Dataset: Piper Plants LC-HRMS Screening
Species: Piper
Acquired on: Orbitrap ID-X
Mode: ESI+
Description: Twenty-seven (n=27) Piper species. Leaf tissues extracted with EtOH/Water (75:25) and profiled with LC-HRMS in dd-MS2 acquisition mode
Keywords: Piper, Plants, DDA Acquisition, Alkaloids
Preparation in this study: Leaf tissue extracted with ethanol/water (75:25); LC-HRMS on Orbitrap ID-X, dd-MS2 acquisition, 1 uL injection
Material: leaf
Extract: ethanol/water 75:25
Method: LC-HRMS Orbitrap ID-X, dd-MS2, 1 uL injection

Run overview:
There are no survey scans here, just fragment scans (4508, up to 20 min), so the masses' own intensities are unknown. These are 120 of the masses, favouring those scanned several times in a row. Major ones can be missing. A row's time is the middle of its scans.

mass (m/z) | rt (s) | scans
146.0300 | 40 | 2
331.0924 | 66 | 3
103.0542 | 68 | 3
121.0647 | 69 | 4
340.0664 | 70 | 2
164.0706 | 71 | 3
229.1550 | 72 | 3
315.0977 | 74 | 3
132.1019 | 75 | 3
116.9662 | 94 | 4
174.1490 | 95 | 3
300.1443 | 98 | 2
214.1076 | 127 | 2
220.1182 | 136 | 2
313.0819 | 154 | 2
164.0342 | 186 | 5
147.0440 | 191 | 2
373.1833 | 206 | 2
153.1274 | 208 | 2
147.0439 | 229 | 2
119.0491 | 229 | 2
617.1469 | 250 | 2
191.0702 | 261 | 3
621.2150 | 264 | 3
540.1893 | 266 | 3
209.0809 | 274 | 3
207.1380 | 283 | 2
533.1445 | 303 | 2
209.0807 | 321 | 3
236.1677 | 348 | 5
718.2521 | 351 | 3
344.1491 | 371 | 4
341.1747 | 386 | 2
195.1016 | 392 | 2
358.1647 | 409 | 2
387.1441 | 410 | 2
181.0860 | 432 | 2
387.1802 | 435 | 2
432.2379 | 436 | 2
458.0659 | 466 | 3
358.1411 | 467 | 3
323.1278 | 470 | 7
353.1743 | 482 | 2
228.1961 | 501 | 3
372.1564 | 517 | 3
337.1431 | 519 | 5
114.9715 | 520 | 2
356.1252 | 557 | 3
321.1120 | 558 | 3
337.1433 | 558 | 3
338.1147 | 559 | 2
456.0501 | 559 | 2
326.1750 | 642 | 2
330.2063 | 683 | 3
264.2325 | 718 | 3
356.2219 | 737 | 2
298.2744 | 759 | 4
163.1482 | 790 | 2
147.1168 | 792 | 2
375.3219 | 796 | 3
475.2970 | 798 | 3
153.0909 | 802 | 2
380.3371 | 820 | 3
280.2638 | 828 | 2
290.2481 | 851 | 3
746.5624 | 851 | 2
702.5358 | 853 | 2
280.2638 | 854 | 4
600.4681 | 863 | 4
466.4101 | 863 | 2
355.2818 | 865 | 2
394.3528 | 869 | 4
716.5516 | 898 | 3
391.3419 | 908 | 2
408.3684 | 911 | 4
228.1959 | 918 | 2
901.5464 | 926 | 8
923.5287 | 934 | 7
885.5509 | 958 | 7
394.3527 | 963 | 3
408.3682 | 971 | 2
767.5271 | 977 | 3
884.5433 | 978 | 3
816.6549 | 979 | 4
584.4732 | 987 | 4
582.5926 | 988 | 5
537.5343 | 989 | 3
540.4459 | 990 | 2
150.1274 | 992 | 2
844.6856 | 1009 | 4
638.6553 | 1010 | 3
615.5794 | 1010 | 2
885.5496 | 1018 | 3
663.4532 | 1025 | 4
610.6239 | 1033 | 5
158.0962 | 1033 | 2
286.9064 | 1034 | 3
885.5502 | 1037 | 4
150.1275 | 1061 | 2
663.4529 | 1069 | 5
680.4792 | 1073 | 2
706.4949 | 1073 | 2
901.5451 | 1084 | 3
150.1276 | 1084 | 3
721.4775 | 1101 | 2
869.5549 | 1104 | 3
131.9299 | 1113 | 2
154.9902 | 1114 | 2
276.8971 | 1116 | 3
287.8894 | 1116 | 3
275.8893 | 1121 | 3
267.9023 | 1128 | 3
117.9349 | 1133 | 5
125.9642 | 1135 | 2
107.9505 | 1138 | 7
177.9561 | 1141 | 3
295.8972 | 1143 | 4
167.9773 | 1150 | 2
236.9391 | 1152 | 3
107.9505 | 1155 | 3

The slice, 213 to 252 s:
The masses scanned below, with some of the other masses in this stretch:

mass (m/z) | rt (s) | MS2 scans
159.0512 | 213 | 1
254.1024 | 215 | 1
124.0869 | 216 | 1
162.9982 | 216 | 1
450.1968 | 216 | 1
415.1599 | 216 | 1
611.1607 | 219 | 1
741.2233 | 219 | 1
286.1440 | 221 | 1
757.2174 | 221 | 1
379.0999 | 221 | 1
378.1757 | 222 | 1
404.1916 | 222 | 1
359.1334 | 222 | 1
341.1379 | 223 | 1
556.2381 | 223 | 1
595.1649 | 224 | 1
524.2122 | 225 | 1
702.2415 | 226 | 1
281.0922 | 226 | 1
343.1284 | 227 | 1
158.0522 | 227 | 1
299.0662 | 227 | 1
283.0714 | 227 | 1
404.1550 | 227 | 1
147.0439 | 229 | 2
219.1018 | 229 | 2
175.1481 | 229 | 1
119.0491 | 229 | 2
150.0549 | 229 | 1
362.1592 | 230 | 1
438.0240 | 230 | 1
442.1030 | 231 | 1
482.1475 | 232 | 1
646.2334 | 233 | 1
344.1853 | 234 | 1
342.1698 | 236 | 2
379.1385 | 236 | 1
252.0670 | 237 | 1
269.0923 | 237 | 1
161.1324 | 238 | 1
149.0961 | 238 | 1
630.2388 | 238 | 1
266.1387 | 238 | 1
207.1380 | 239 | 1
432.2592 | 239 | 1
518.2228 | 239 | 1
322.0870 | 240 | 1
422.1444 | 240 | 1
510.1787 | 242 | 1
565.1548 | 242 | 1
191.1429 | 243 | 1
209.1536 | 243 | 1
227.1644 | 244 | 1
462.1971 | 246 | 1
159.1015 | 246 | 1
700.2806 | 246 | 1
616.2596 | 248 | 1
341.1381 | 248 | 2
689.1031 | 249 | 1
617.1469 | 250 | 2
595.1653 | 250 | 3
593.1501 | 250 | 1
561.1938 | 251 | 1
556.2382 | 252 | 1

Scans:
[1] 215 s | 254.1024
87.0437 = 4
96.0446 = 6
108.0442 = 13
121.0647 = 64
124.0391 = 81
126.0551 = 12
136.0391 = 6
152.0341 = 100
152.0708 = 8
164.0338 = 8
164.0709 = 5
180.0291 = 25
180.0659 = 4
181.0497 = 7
Composition C12H16NO5+; not identified further.
Peak assignments: m/z 181.0497 C9H9O4+ (loss of C3H7NO); m/z 180.0659 C9H10NO3+ (loss of C3H6O2); m/z 180.0291 C8H6NO4+ (loss of C4H10O); m/z 164.0709 C9H10NO2+ (loss of C3H6O3); m/z 164.0338 C8H6NO3+ (loss of C4H10O2); m/z 152.0708 C8H10NO2+ (loss of C4H6O3); m/z 152.0341 C7H6NO3+ (loss of C5H10O2); m/z 136.0391 C7H6NO2+ (loss of C5H10O3); m/z 126.0551 C6H8NO2+ (loss of C6H8O3); m/z 124.0391 C6H6NO2+ (loss of C6H10O3); m/z 121.0647 C8H9O+ (loss of C4H7NO4); m/z 108.0442 C6H6NO+ (loss of C6H10O4); m/z 96.0446 C5H6NO+ (loss of C7H10O4); m/z 87.0437 C4H7O2+ (loss of C8H9NO3)

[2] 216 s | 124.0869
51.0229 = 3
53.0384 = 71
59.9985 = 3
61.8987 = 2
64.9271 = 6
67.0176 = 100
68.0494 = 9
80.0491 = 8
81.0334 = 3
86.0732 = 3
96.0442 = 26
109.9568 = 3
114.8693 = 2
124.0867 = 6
Ion formula probably C6H10N3+.

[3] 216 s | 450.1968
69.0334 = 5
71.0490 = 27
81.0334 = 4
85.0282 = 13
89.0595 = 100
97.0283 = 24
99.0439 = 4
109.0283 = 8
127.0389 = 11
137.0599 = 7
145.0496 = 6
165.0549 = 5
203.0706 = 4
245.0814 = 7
Ion C19H32NO11+, likely [M+NH4]+ of C19H28O11; structure open.
Peak assignments: m/z 245.0814 C14H13O4+; m/z 203.0706 C12H11O3+; m/z 165.0549 C9H9O3+; m/z 145.0496 C6H9O4+; m/z 137.0599 C8H9O2+; m/z 127.0389 C6H7O3+; m/z 109.0283 C6H5O2+; m/z 99.0439 C5H7O2+; m/z 97.0283 C5H5O2+; m/z 89.0595 C4H9O2+; m/z 85.0282 C4H5O2+; m/z 71.0490 C4H7O+; m/z 69.0334 C4H5O+

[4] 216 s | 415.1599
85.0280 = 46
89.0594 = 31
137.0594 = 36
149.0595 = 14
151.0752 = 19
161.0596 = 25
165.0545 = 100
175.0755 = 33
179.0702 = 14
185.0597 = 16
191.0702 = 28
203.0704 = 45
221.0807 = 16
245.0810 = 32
Ion C19H27O10+, likely [M+H]+ of C19H26O10; structure open.
Peak assignments: m/z 221.0807 C12H13O4+ (loss of C7H14O6); m/z 203.0704 C12H11O3+; m/z 191.0702 C11H11O3+; m/z 185.0597 C12H9O2+; m/z 179.0702 C10H11O3+; m/z 175.0755 C11H11O2+; m/z 165.0545 C9H9O3+; m/z 161.0596 C10H9O2+; m/z 151.0752 C9H11O2+; m/z 149.0595 C9H9O2+; m/z 137.0594 C8H9O2+; m/z 89.0594 C4H9O2+; m/z 85.0280 C4H5O2+

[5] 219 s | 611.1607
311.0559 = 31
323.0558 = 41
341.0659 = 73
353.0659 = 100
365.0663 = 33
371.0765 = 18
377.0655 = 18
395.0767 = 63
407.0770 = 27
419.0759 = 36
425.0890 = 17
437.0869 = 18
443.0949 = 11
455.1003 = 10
Composition C27H31O16+; not identified further.

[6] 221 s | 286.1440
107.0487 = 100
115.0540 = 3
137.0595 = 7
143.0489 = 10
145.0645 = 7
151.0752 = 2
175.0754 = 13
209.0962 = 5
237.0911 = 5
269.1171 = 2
Coclaurine, C17H19NO3, [M+H]+, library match (level 2). SMILES COc1cc2c(cc1O)C(Cc1ccc(O)cc1)NCC2. (Organoheterocyclic compounds > Isoquinolines and derivatives).
Peak assignments: m/z 269.1171 C17H17O3+ (loss of NH3); m/z 237.0911 C16H13O2+; m/z 209.0962 C15H13O+ (loss of C2H7NO2); m/z 175.0754 C11H11O2+ (loss of C6H9NO); m/z 145.0645 C10H9O+ (loss of C7H11NO2); m/z 143.0489 C10H7O+ (loss of C7H13NO2); m/z 137.0595 C8H9O2+ (loss of C9H11NO); m/z 115.0540 C9H7+ (loss of C8H13NO3); m/z 107.0487 C7H7O+ hydroxybenzyl

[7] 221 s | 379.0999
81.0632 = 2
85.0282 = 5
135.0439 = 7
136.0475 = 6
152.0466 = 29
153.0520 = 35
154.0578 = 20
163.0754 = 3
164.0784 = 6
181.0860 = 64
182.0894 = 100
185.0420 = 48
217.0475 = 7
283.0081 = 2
Ion C16H20NaO9+, likely [M+Na]+ of C16H20O9; structure open. A better scan would help confirm this.
Ranked candidates for C16H20O9 [M+Na]+: COc1cc(C=CC(=O)O)ccc1OC1OC(CO)C(O)C(O)C1O, p=0.13; COc1ccc(C=CC(=O)O)c(OC2OC(CO)C(O)C(O)C2O)c1, p=0.03; other, p=0.84
Peak assignments: m/z 217.0475 C10H10NaO4+ (loss of C6H10O5); m/z 185.0420 C6H10NaO5+ (loss of C10H10O4); m/z 181.0860 C10H13O3+ (loss of C6H7NaO6); m/z 153.0520 C6H10NaO3+; m/z 152.0466 C8H8O3+•; m/z 135.0439 C8H7O2+; m/z 85.0282 C4H5O2+

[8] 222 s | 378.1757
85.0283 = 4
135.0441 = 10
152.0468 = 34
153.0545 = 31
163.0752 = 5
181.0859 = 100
Ion C16H28NO9+, likely [M+NH4]+ of C16H24O9; structure open.
Peak assignments: m/z 181.0859 C10H13O3+ (loss of C6H15NO6); m/z 163.0752 C10H11O2+; m/z 153.0545 C8H9O3+; m/z 152.0468 C8H8O3+•; m/z 135.0441 C8H7O2+

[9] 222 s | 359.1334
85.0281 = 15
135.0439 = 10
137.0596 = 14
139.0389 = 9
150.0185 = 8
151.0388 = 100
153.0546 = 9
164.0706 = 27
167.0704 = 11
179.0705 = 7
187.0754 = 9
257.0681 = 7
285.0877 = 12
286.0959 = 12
Ion C16H23O9+, likely [M+H]+ of C16H22O9; structure open.
Ranked candidates for C16H22O9 [M+H]+: sweroside, C=CC1C(OC2OC(CO)C(O)C(O)C2O)OC=C2C(=O)OCCC21, p=0.36; other, p=0.64
Peak assignments: m/z 187.0754 C12H11O2+; m/z 179.0705 C10H11O3+ (loss of C6H12O6); m/z 167.0704 C9H11O3+ (loss of C7H12O6); m/z 153.0546 C8H9O3+; m/z 151.0388 C8H7O3+; m/z 139.0389 C7H7O3+; m/z 137.0596 C8H9O2+; m/z 135.0439 C8H7O2+; m/z 85.0281 C4H5O2+

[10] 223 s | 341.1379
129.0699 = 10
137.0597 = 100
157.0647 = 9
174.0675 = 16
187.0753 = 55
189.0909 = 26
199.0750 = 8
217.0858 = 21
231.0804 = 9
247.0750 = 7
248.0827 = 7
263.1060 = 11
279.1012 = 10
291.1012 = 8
Composition C20H21O5+; not identified further.
Peak assignments: m/z 291.1012 C19H15O3+; m/z 279.1012 C18H15O3+ (loss of C2H6O2); m/z 263.1060 C18H15O2+ (loss of C2H6O3); m/z 247.0750 C17H11O2+; m/z 231.0804 C17H11O+; m/z 217.0858 C13H13O3+ (loss of C7H8O2); m/z 199.0750 C13H11O2+ (loss of C7H10O3); m/z 189.0909 C12H13O2+ (loss of C8H8O3); m/z 187.0753 C12H11O2+ (loss of C8H10O3); m/z 174.0675 C11H10O2+•; m/z 157.0647 C11H9O+ (loss of C9H12O4); m/z 137.0597 C8H9O2+; m/z 129.0699 C10H9+

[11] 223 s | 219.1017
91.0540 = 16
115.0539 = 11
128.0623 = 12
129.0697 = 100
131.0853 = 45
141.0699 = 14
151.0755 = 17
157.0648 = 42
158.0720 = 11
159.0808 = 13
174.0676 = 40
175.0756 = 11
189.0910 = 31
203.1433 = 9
Composition C13H15O3+; not identified further.
Peak assignments: m/z 189.0910 C12H13O2+ (loss of CH2O); m/z 175.0756 C11H11O2+ (loss of C2H4O); m/z 174.0676 C11H10O2+•; m/z 159.0808 C11H11O+ (loss of C2H4O2); m/z 158.0720 C11H10O+•; m/z 157.0648 C11H9O+ (loss of C2H6O2); m/z 151.0755 C9H11O2+ (loss of C4H4O); m/z 141.0699 C11H9+ (loss of C2H6O3); m/z 131.0853 C10H11+ (loss of C3H4O3); m/z 129.0697 C10H9+ (loss of C3H6O3); m/z 128.0623 C10H8+•; m/z 115.0539 C9H7+ (loss of C4H8O3); m/z 91.0540 C7H7+ (loss of C6H8O3)

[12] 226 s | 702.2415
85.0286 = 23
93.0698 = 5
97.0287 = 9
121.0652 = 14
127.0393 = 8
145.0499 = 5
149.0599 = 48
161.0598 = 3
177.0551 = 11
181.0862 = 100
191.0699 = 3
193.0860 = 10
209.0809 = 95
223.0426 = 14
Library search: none. Candidate ion formulas, none certain: C25H45NNaO20+ 0.15. By mass alone: 127.0393 C6H7O3+, 121.0652 C8H9O+, 97.0287 C5H5O2+, 85.0286 C4H5O2+.

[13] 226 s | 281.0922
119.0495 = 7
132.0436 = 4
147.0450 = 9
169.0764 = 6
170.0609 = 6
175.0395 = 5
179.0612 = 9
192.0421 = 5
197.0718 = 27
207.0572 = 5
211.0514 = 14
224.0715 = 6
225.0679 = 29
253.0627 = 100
Ion formula probably C16H13N2O3+. A better scan would help confirm this.

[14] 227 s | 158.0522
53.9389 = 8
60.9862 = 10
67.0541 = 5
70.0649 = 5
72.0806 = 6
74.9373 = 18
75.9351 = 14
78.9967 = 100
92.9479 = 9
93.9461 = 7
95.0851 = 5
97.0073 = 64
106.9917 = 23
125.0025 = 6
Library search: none. No confident formula.

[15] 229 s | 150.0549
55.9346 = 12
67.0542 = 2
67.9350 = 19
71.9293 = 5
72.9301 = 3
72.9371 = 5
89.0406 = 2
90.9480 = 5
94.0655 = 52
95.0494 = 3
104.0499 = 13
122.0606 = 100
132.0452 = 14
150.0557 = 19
Ion C8H8NO2+, likely [M+H]+ of C8H7NO2; structure open. A better scan would help confirm this.
Ranked candidates for C8H7NO2 [M+H]+: 5,6-Dihydroxyindole, Oc1cc2cc[nH]c2cc1O, p=0.30; 3H-indole-2,3-diol, OC1=Nc2ccccc2C1O, p=0.03; other, p=0.67
Peak assignments: m/z 150.0557 C8H8NO2+ (precursor); m/z 132.0452 C8H6NO+ (loss of H2O); m/z 122.0606 C7H8NO+ (loss of CO); m/z 104.0499 C7H6N+ (loss of CH2O2); m/z 94.0655 C6H8N+ (loss of C2O2)

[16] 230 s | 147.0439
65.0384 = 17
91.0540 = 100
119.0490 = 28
Composition C9H7O2+; not identified further. Possibly formed in the source.
Peak assignments: m/z 119.0490 C8H7O+ (loss of CO); m/z 91.0540 C7H7+ (loss of C2O2); m/z 65.0384 C5H5+ (loss of C4H2O2)

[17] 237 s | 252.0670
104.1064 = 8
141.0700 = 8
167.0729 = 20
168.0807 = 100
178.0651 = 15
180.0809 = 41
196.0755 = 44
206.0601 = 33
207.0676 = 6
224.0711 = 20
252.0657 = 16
Ion C15H10NO3+, likely [M+H]+ of C15H9NO3; structure open.
Peak assignments: m/z 252.0657 C15H10NO3+ (precursor); m/z 224.0711 C14H10NO2+ (loss of CO); m/z 206.0601 C14H8NO+ (loss of CH2O2); m/z 196.0755 C13H10NO+ (loss of C2O2); m/z 180.0809 C13H10N+ (loss of C2O3); m/z 178.0651 C13H8N+ (loss of C2H2O3); m/z 168.0807 C12H10N+ (loss of C3O3); m/z 167.0729 C12H9N+•

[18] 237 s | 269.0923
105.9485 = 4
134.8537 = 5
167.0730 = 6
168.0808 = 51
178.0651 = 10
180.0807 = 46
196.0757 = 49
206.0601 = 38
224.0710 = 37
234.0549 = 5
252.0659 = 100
Composition C15H13N2O3+; not identified further.
Peak assignments: m/z 252.0659 C15H10NO3+ (loss of NH3); m/z 234.0549 C15H8NO2+ (loss of H2O + NH3); m/z 224.0710 C14H10NO2+ (loss of CH3NO); m/z 206.0601 C14H8NO+ (loss of CH5NO2); m/z 196.0757 C13H10NO+ (loss of C2H3NO2); m/z 180.0807 C13H10N+ (loss of C2H3NO3); m/z 178.0651 C13H8N+ (loss of C2H5NO3); m/z 168.0808 C12H10N+ (loss of C3H3NO3)

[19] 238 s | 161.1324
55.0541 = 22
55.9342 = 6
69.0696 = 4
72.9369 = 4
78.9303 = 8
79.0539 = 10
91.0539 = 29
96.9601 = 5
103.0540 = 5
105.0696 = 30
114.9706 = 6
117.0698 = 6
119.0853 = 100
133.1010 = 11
Composition C12H17+; not identified further.
Peak assignments: m/z 133.1010 C10H13+ (loss of C2H4); m/z 119.0853 C9H11+ (loss of C3H6); m/z 117.0698 C9H9+ (loss of C3H8); m/z 105.0696 C8H9+ (loss of C4H8); m/z 103.0540 C8H7+ (loss of C4H10); m/z 91.0539 C7H7+ (loss of C5H10); m/z 79.0539 C6H7+ (loss of C6H10); m/z 69.0696 C5H9+ (loss of C7H8); m/z 55.0541 C4H7+ (loss of C8H10)

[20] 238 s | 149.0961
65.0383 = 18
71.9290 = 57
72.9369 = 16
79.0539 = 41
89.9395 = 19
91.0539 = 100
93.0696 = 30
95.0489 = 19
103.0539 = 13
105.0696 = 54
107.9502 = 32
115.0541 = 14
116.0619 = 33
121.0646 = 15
Composition C10H13O+; not identified further.
Peak assignments: m/z 121.0646 C8H9O+ (loss of C2H4); m/z 116.0619 C9H8+•; m/z 115.0541 C9H7+; m/z 105.0696 C8H9+ (loss of C2H4O); m/z 103.0539 C8H7+ (loss of C2H6O); m/z 95.0489 C6H7O+ (loss of C4H6); m/z 93.0696 C7H9+ (loss of C3H4O); m/z 91.0539 C7H7+ (loss of C3H6O); m/z 79.0539 C6H7+ (loss of C4H6O); m/z 65.0383 C5H5+ (loss of C5H8O)

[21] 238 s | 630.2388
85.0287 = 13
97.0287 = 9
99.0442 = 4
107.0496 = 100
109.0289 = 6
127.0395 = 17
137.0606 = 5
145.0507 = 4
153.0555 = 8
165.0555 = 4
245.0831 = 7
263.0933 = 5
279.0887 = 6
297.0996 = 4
Ion C28H40NO15+, likely [M+NH4]+ of C28H36O15; structure open.
Peak assignments: m/z 127.0395 C6H7O3+; m/z 109.0289 C6H5O2+; m/z 107.0496 C7H7O+; m/z 99.0442 C5H7O2+; m/z 97.0287 C5H5O2+; m/z 85.0287 C4H5O2+

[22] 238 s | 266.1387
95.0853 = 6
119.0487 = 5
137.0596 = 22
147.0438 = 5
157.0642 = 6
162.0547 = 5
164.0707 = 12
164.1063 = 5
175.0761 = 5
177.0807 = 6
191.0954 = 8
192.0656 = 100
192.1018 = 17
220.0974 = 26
Composition C14H20NO4+; not identified further.
Peak assignments: m/z 220.0974 C12H14NO3+ (loss of C2H6O); m/z 192.1018 C11H14NO2+ (loss of C3H6O2); m/z 192.0656 C10H10NO3+ (loss of C4H10O); m/z 164.1063 C10H14NO+ (loss of C4H6O3); m/z 164.0707 C9H10NO2+ (loss of C5H10O2); m/z 162.0547 C9H8NO2+ (loss of C5H12O2); m/z 157.0642 C11H9O+; m/z 147.0438 C9H7O2+ (loss of C5H13NO2); m/z 137.0596 C8H9O2+ (loss of C6H11NO2); m/z 119.0487 C8H7O+ (loss of C6H13NO3); m/z 95.0853 C7H11+ (loss of C7H9NO4)

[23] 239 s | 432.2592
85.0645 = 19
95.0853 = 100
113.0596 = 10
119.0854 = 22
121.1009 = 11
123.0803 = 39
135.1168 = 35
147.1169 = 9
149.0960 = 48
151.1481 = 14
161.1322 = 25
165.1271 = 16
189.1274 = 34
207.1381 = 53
Ion C21H38NO8+, likely [M+NH4]+ of C21H34O8; structure open.
Peak assignments: m/z 207.1381 C13H19O2+; m/z 189.1274 C13H17O+; m/z 165.1271 C11H17O+; m/z 161.1322 C12H17+; m/z 151.1481 C11H19+; m/z 149.0960 C10H13O+; m/z 147.1169 C11H15+; m/z 135.1168 C10H15+; m/z 123.0803 C8H11O+; m/z 121.1009 C9H13+; m/z 119.0854 C9H11+; m/z 113.0596 C6H9O2+; m/z 95.0853 C7H11+; m/z 85.0645 C5H9O+

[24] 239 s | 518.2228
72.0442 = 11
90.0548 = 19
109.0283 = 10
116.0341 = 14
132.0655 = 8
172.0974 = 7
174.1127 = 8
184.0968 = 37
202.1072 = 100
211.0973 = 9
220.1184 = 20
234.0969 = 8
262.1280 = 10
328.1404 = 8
Ion C23H36NO12+, likely [M+H]+ of C23H35NO12; structure open.
Peak assignments: m/z 262.1280 C11H20NO6+; m/z 234.0969 C9H16NO6+; m/z 220.1184 C9H18NO5+; m/z 202.1072 C9H16NO4+; m/z 184.0968 C9H14NO3+; m/z 174.1127 C8H16NO3+; m/z 172.0974 C8H14NO3+; m/z 132.0655 C5H10NO3+; m/z 116.0341 C4H6NO3+; m/z 109.0283 C6H5O2+; m/z 90.0548 C3H8NO2+; m/z 72.0442 C3H6NO+

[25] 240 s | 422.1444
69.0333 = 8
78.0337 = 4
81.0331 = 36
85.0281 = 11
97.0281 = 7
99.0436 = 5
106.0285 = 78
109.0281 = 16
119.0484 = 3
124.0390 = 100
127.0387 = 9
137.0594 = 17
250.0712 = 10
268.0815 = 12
Composition C20H24NO9+; not identified further. Class: Organooxygen compounds.
Peak assignments: m/z 268.0815 C12H14NO6+ (loss of C8H10O3); m/z 250.0712 C12H12NO5+ (loss of C8H12O4); m/z 137.0594 C8H9O2+; m/z 127.0387 C6H7O3+; m/z 124.0390 C6H6NO2+; m/z 109.0281 C6H5O2+; m/z 106.0285 C6H4NO+; m/z 99.0436 C5H7O2+; m/z 97.0281 C5H5O2+; m/z 85.0281 C4H5O2+; m/z 81.0331 C5H5O+; m/z 78.0337 C5H4N+; m/z 69.0333 C4H5O+

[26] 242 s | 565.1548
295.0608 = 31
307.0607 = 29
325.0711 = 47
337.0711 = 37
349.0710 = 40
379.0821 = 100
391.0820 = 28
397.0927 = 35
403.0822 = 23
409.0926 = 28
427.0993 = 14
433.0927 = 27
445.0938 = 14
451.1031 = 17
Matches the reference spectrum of Isoschaftoside. Formula C26H28O14, ion [M+H]+, structure O=c1cc(-c2ccc(O)cc2)oc2c(C3OC(CO)C(O)C(O)C3O)c(O)c(C3OCC(O)C(O)C3O)c(O)c12. (Flavonoids).
Peak assignments: m/z 451.1031 C24H19O9+; m/z 433.0927 C24H17O8+; m/z 397.0927 C21H17O8+ (loss of C5H12O6); m/z 337.0711 C19H13O6+; m/z 325.0711 C18H13O6+; m/z 307.0607 C18H11O5+; m/z 295.0608 C17H11O5+

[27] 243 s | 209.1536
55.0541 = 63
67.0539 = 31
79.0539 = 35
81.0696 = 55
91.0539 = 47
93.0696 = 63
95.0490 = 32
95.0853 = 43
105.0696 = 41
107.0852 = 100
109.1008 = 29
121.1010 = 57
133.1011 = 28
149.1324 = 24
Composition C13H21O2+; not identified further. This ion alone may not settle the call.
Peak assignments: m/z 149.1324 C11H17+ (loss of C2H4O2); m/z 133.1011 C10H13+ (loss of C3H8O2); m/z 121.1010 C9H13+ (loss of C4H8O2); m/z 109.1008 C8H13+ (loss of C5H8O2); m/z 107.0852 C8H11+ (loss of C5H10O2); m/z 105.0696 C8H9+ (loss of C5H12O2); m/z 95.0853 C7H11+ (loss of C6H10O2); m/z 95.0490 C6H7O+ (loss of C7H14O); m/z 93.0696 C7H9+ (loss of C6H12O2); m/z 91.0539 C7H7+ (loss of C6H14O2); m/z 81.0696 C6H9+ (loss of C7H12O2); m/z 79.0539 C6H7+ (loss of C7H14O2); m/z 67.0539 C5H7+ (loss of C8H14O2); m/z 55.0541 C4H7+ (loss of C9H14O2)

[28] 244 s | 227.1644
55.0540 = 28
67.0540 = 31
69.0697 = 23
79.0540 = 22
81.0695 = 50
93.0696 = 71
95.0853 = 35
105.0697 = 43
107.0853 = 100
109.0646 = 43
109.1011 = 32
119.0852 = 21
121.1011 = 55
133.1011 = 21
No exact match. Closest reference: Jasmonic acid, CCC=CCC1C(=O)CCC1CC(=O)O ([M+H]+ 211.1329), shifted by +16.0313 (+CH4). 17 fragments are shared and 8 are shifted. That gives C13H22O3 ([M+H]+). The scaffold is a hypothesis.
Peak assignments: m/z 133.1011 C10H13+; m/z 121.1011 C9H13+ (loss of C4H10O3); m/z 119.0852 C9H11+; m/z 109.1011 C8H13+ (loss of C5H10O3); m/z 109.0646 C7H9O+ (loss of C6H14O2); m/z 107.0853 C8H11+ (loss of C5H12O3); m/z 105.0697 C8H9+; m/z 95.0853 C7H11+ (loss of C6H12O3); m/z 93.0696 C7H9+ (loss of C6H14O3); m/z 81.0695 C6H9+ (loss of C7H14O3); m/z 79.0540 C6H7+ (loss of C7H16O3); m/z 69.0697 C5H9+ (loss of C8H14O3); m/z 67.0540 C5H7+ (loss of C8H16O3); m/z 55.0540 C4H7+ (loss of C9H16O3)

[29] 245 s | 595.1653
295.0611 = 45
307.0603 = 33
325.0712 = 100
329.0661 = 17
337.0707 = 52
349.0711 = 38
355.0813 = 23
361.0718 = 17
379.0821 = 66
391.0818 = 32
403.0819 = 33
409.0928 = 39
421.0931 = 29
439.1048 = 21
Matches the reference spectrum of Vicenin 2. Formula C27H30O15, ion [M+H]+, structure O=c1cc(-c2ccc(O)cc2)oc2c(C3OC(CO)C(O)C(O)C3O)c(O)c(C3OC(CO)C(O)C(O)C3O)c(O)c12. Compound class: Phenylpropanoids and polyketides / Flavonoids.
Peak assignments: m/z 355.0813 C19H15O7+; m/z 337.0707 C19H13O6+; m/z 325.0712 C18H13O6+; m/z 307.0603 C18H11O5+

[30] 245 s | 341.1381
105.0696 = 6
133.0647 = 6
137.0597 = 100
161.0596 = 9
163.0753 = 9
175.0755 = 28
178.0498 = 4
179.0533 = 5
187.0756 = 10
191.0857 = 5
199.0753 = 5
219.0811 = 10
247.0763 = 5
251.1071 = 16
Composition C20H21O5+; not identified further.
Peak assignments: m/z 251.1071 C17H15O2+ (loss of C3H6O3); m/z 199.0753 C13H11O2+ (loss of C7H10O3); m/z 191.0857 C15H11+ (loss of C5H10O5); m/z 187.0756 C12H11O2+ (loss of C8H10O3); m/z 175.0755 C11H11O2+ (loss of C9H10O3); m/z 163.0753 C10H11O2+ (loss of C10H10O3); m/z 161.0596 C10H9O2+ (loss of C10H12O3); m/z 137.0597 C8H9O2+; m/z 133.0647 C9H9O+; m/z 105.0696 C8H9+

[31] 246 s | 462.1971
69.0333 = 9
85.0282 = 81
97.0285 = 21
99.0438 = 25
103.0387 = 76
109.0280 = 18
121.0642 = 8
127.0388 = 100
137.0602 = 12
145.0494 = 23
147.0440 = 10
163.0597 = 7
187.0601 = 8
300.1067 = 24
Composition C20H32NO11+; not identified further. Class: Saccharolipids.
Peak assignments: m/z 300.1067 C13H18NO7+ (loss of C7H14O4); m/z 187.0601 C8H11O5+; m/z 163.0597 C6H11O5+; m/z 147.0440 C9H7O2+; m/z 145.0494 C6H9O4+; m/z 137.0602 C8H9O2+; m/z 127.0388 C6H7O3+; m/z 121.0642 C8H9O+; m/z 109.0280 C6H5O2+; m/z 103.0387 C4H7O3+; m/z 99.0438 C5H7O2+; m/z 97.0285 C5H5O2+; m/z 85.0282 C4H5O2+; m/z 69.0333 C4H5O+

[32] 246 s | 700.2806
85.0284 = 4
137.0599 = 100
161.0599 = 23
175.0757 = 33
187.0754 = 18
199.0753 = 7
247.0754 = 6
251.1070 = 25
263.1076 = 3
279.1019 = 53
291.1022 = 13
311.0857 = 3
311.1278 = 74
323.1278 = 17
Tentatively COc1cc(C2Oc3c(OC)cc(C=CCOC4OC(CO)C(O)C(O)C4O)cc3C2CO)ccc1OC1OC(CO)C(O)C(O)C1O or a related isomer (C32H42O16, [M+NH4]+). Class: 2-arylbenzofuran flavonoids.
Peak assignments: m/z 323.1278 C20H19O4+; m/z 311.1278 C19H19O4+; m/z 291.1022 C19H15O3+; m/z 279.1019 C18H15O3+; m/z 251.1070 C17H15O2+; m/z 247.0754 C17H11O2+; m/z 199.0753 C13H11O2+; m/z 187.0754 C12H11O2+; m/z 175.0757 C11H11O2+; m/z 161.0599 C10H9O2+; m/z 137.0599 C8H9O2+; m/z 85.0284 C4H5O2+

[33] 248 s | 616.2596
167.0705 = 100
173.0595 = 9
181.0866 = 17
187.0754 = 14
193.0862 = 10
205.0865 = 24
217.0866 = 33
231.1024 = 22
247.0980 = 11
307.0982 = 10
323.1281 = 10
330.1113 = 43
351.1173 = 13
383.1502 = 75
Composition C28H42NO14+; not identified further. Class: Lignan glycosides.
Peak assignments: m/z 330.1113 C21H16NO3+; m/z 323.1281 C20H19O4+; m/z 247.0980 C17H13NO+•; m/z 205.0865 C12H13O3+; m/z 193.0862 C11H13O3+; m/z 187.0754 C12H11O2+; m/z 173.0595 C11H9O2+; m/z 167.0705 C9H11O3+

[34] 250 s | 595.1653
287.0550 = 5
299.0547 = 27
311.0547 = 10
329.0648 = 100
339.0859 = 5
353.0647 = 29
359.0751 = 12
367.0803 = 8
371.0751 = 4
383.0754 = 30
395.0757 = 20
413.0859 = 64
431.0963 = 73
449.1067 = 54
Composition C27H31O15+; not identified further.
Peak assignments: m/z 449.1067 C21H21O11+ (loss of C6H10O4); m/z 431.0963 C21H19O10+ (loss of C6H12O5); m/z 413.0859 C21H17O9+ (loss of C6H14O6); m/z 383.0754 C20H15O8+; m/z 371.0751 C19H15O8+; m/z 367.0803 C20H15O7+; m/z 359.0751 C18H15O8+; m/z 353.0647 C19H13O7+; m/z 339.0859 C19H15O6+; m/z 329.0648 C17H13O7+; m/z 311.0547 C17H11O6+; m/z 299.0547 C16H11O6+; m/z 287.0550 C15H11O6+

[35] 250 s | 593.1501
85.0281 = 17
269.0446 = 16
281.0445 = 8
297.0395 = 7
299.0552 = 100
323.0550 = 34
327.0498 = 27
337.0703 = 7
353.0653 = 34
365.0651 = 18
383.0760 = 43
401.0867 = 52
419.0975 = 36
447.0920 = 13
Ion C27H29O15+, likely [M+H]+ of C27H28O15; structure open.
Peak assignments: m/z 447.0920 C21H19O11+ (loss of C6H10O4); m/z 419.0975 C20H19O10+ (loss of C7H10O5); m/z 401.0867 C20H17O9+ (loss of C7H12O6); m/z 383.0760 C20H15O8+; m/z 365.0651 C20H13O7+; m/z 353.0653 C19H13O7+; m/z 337.0703 C19H13O6+; m/z 327.0498 C17H11O7+; m/z 323.0550 C18H11O6+; m/z 299.0552 C16H11O6+; m/z 297.0395 C16H9O6+; m/z 281.0445 C16H9O5+; m/z 269.0446 C15H9O5+; m/z 85.0281 C4H5O2+

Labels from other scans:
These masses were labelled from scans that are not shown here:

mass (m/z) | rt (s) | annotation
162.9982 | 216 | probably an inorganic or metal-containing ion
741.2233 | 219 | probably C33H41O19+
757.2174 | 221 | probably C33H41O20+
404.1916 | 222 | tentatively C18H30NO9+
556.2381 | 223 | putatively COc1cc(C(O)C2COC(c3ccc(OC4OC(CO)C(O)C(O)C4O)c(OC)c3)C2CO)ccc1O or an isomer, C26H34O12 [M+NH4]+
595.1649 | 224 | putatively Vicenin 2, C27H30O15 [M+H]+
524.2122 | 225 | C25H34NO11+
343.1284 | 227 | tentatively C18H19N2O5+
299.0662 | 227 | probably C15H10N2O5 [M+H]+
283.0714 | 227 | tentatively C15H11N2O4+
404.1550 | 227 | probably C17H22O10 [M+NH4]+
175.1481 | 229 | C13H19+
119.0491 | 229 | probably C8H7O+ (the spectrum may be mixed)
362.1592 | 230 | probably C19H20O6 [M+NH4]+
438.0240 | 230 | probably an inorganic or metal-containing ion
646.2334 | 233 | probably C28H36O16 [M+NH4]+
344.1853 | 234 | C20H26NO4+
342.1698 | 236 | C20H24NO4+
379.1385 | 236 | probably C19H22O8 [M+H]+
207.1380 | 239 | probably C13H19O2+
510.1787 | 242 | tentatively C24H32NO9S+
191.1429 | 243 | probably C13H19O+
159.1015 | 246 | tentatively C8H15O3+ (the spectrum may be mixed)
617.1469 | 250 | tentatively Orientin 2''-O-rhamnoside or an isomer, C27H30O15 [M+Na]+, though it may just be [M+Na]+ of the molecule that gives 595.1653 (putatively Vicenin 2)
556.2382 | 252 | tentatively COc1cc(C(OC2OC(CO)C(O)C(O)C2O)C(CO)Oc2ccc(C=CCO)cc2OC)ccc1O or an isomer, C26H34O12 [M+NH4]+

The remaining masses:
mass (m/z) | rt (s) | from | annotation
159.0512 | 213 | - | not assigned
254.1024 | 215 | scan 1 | C12H16NO5+
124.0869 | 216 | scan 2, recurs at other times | tentatively C6H10N3+ (perhaps background, or a peak's tail)
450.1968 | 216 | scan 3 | probably C19H28O11 [M+NH4]+
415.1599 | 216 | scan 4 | probably C19H26O10 [M+H]+
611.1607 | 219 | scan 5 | probably C27H31O16+
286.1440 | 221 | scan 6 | putatively Coclaurine, C17H19NO3 [M+H]+
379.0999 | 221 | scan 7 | probably C16H20O9 [M+Na]+
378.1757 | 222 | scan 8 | probably C16H24O9 [M+NH4]+
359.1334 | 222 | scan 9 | probably C16H22O9 [M+H]+
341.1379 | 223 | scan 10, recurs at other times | C20H21O5+ (perhaps background, or a peak's tail)
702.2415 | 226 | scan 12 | not assigned
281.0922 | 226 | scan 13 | tentatively C16H13N2O3+
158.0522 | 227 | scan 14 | not assigned
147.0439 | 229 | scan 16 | C9H7O2+
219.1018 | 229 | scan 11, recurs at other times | C13H15O3+ (perhaps background, or a peak's tail)
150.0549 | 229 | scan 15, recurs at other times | probably C8H7NO2 [M+H]+ (perhaps background, or a peak's tail)
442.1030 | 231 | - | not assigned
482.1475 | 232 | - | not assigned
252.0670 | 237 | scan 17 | probably C15H9NO3 [M+H]+
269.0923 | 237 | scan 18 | C15H13N2O3+
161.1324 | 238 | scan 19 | C12H17+
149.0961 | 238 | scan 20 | C10H13O+
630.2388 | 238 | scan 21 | probably C28H36O15 [M+NH4]+
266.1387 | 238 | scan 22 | C14H20NO4+
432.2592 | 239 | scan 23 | probably C21H34O8 [M+NH4]+
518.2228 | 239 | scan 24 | probably C23H35NO12 [M+H]+
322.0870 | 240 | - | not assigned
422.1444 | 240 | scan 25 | C20H24NO9+
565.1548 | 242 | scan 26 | putatively Isoschaftoside, C26H28O14 [M+H]+
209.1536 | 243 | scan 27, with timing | probably [M+H-H2O]+ of the molecule that gives 227.1644 (C13H22O3)
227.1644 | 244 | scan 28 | probably C13H22O3 [M+H]+
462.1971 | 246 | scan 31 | C20H32NO11+
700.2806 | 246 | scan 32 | tentatively COc1cc(C2Oc3c(OC)cc(C=CCOC4OC(CO)C(O)C(O)C4O)cc3C2CO)ccc1OC1OC(CO)C(O)C(O)C1O or an isomer, C32H42O16 [M+NH4]+
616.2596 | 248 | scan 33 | C28H42NO14+
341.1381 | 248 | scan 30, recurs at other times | C20H21O5+ (perhaps background, or a peak's tail)
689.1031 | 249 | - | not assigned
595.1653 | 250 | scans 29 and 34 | putatively Vicenin 2, C27H30O15 [M+H]+
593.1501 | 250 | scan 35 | probably C27H28O15 [M+H]+
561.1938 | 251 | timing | probably [M+Na]+ of the molecule that gives 556.2382 (C26H34O12)

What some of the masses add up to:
- At 244 s, 2 masses probably come from one molecule, C13H22O3: 227.1644 [M+H]+ and 209.1536 [M+H-H2O]+.
- At 252 s, 2 masses probably come from one molecule, tentatively COc1cc(C(OC2OC(CO)C(O)C(O)C2O)C(CO)Oc2ccc(C=CCO)cc2OC)ccc1O or an isomer (C26H34O12): 556.2382 [M+NH4]+ and 561.1938 [M+Na]+.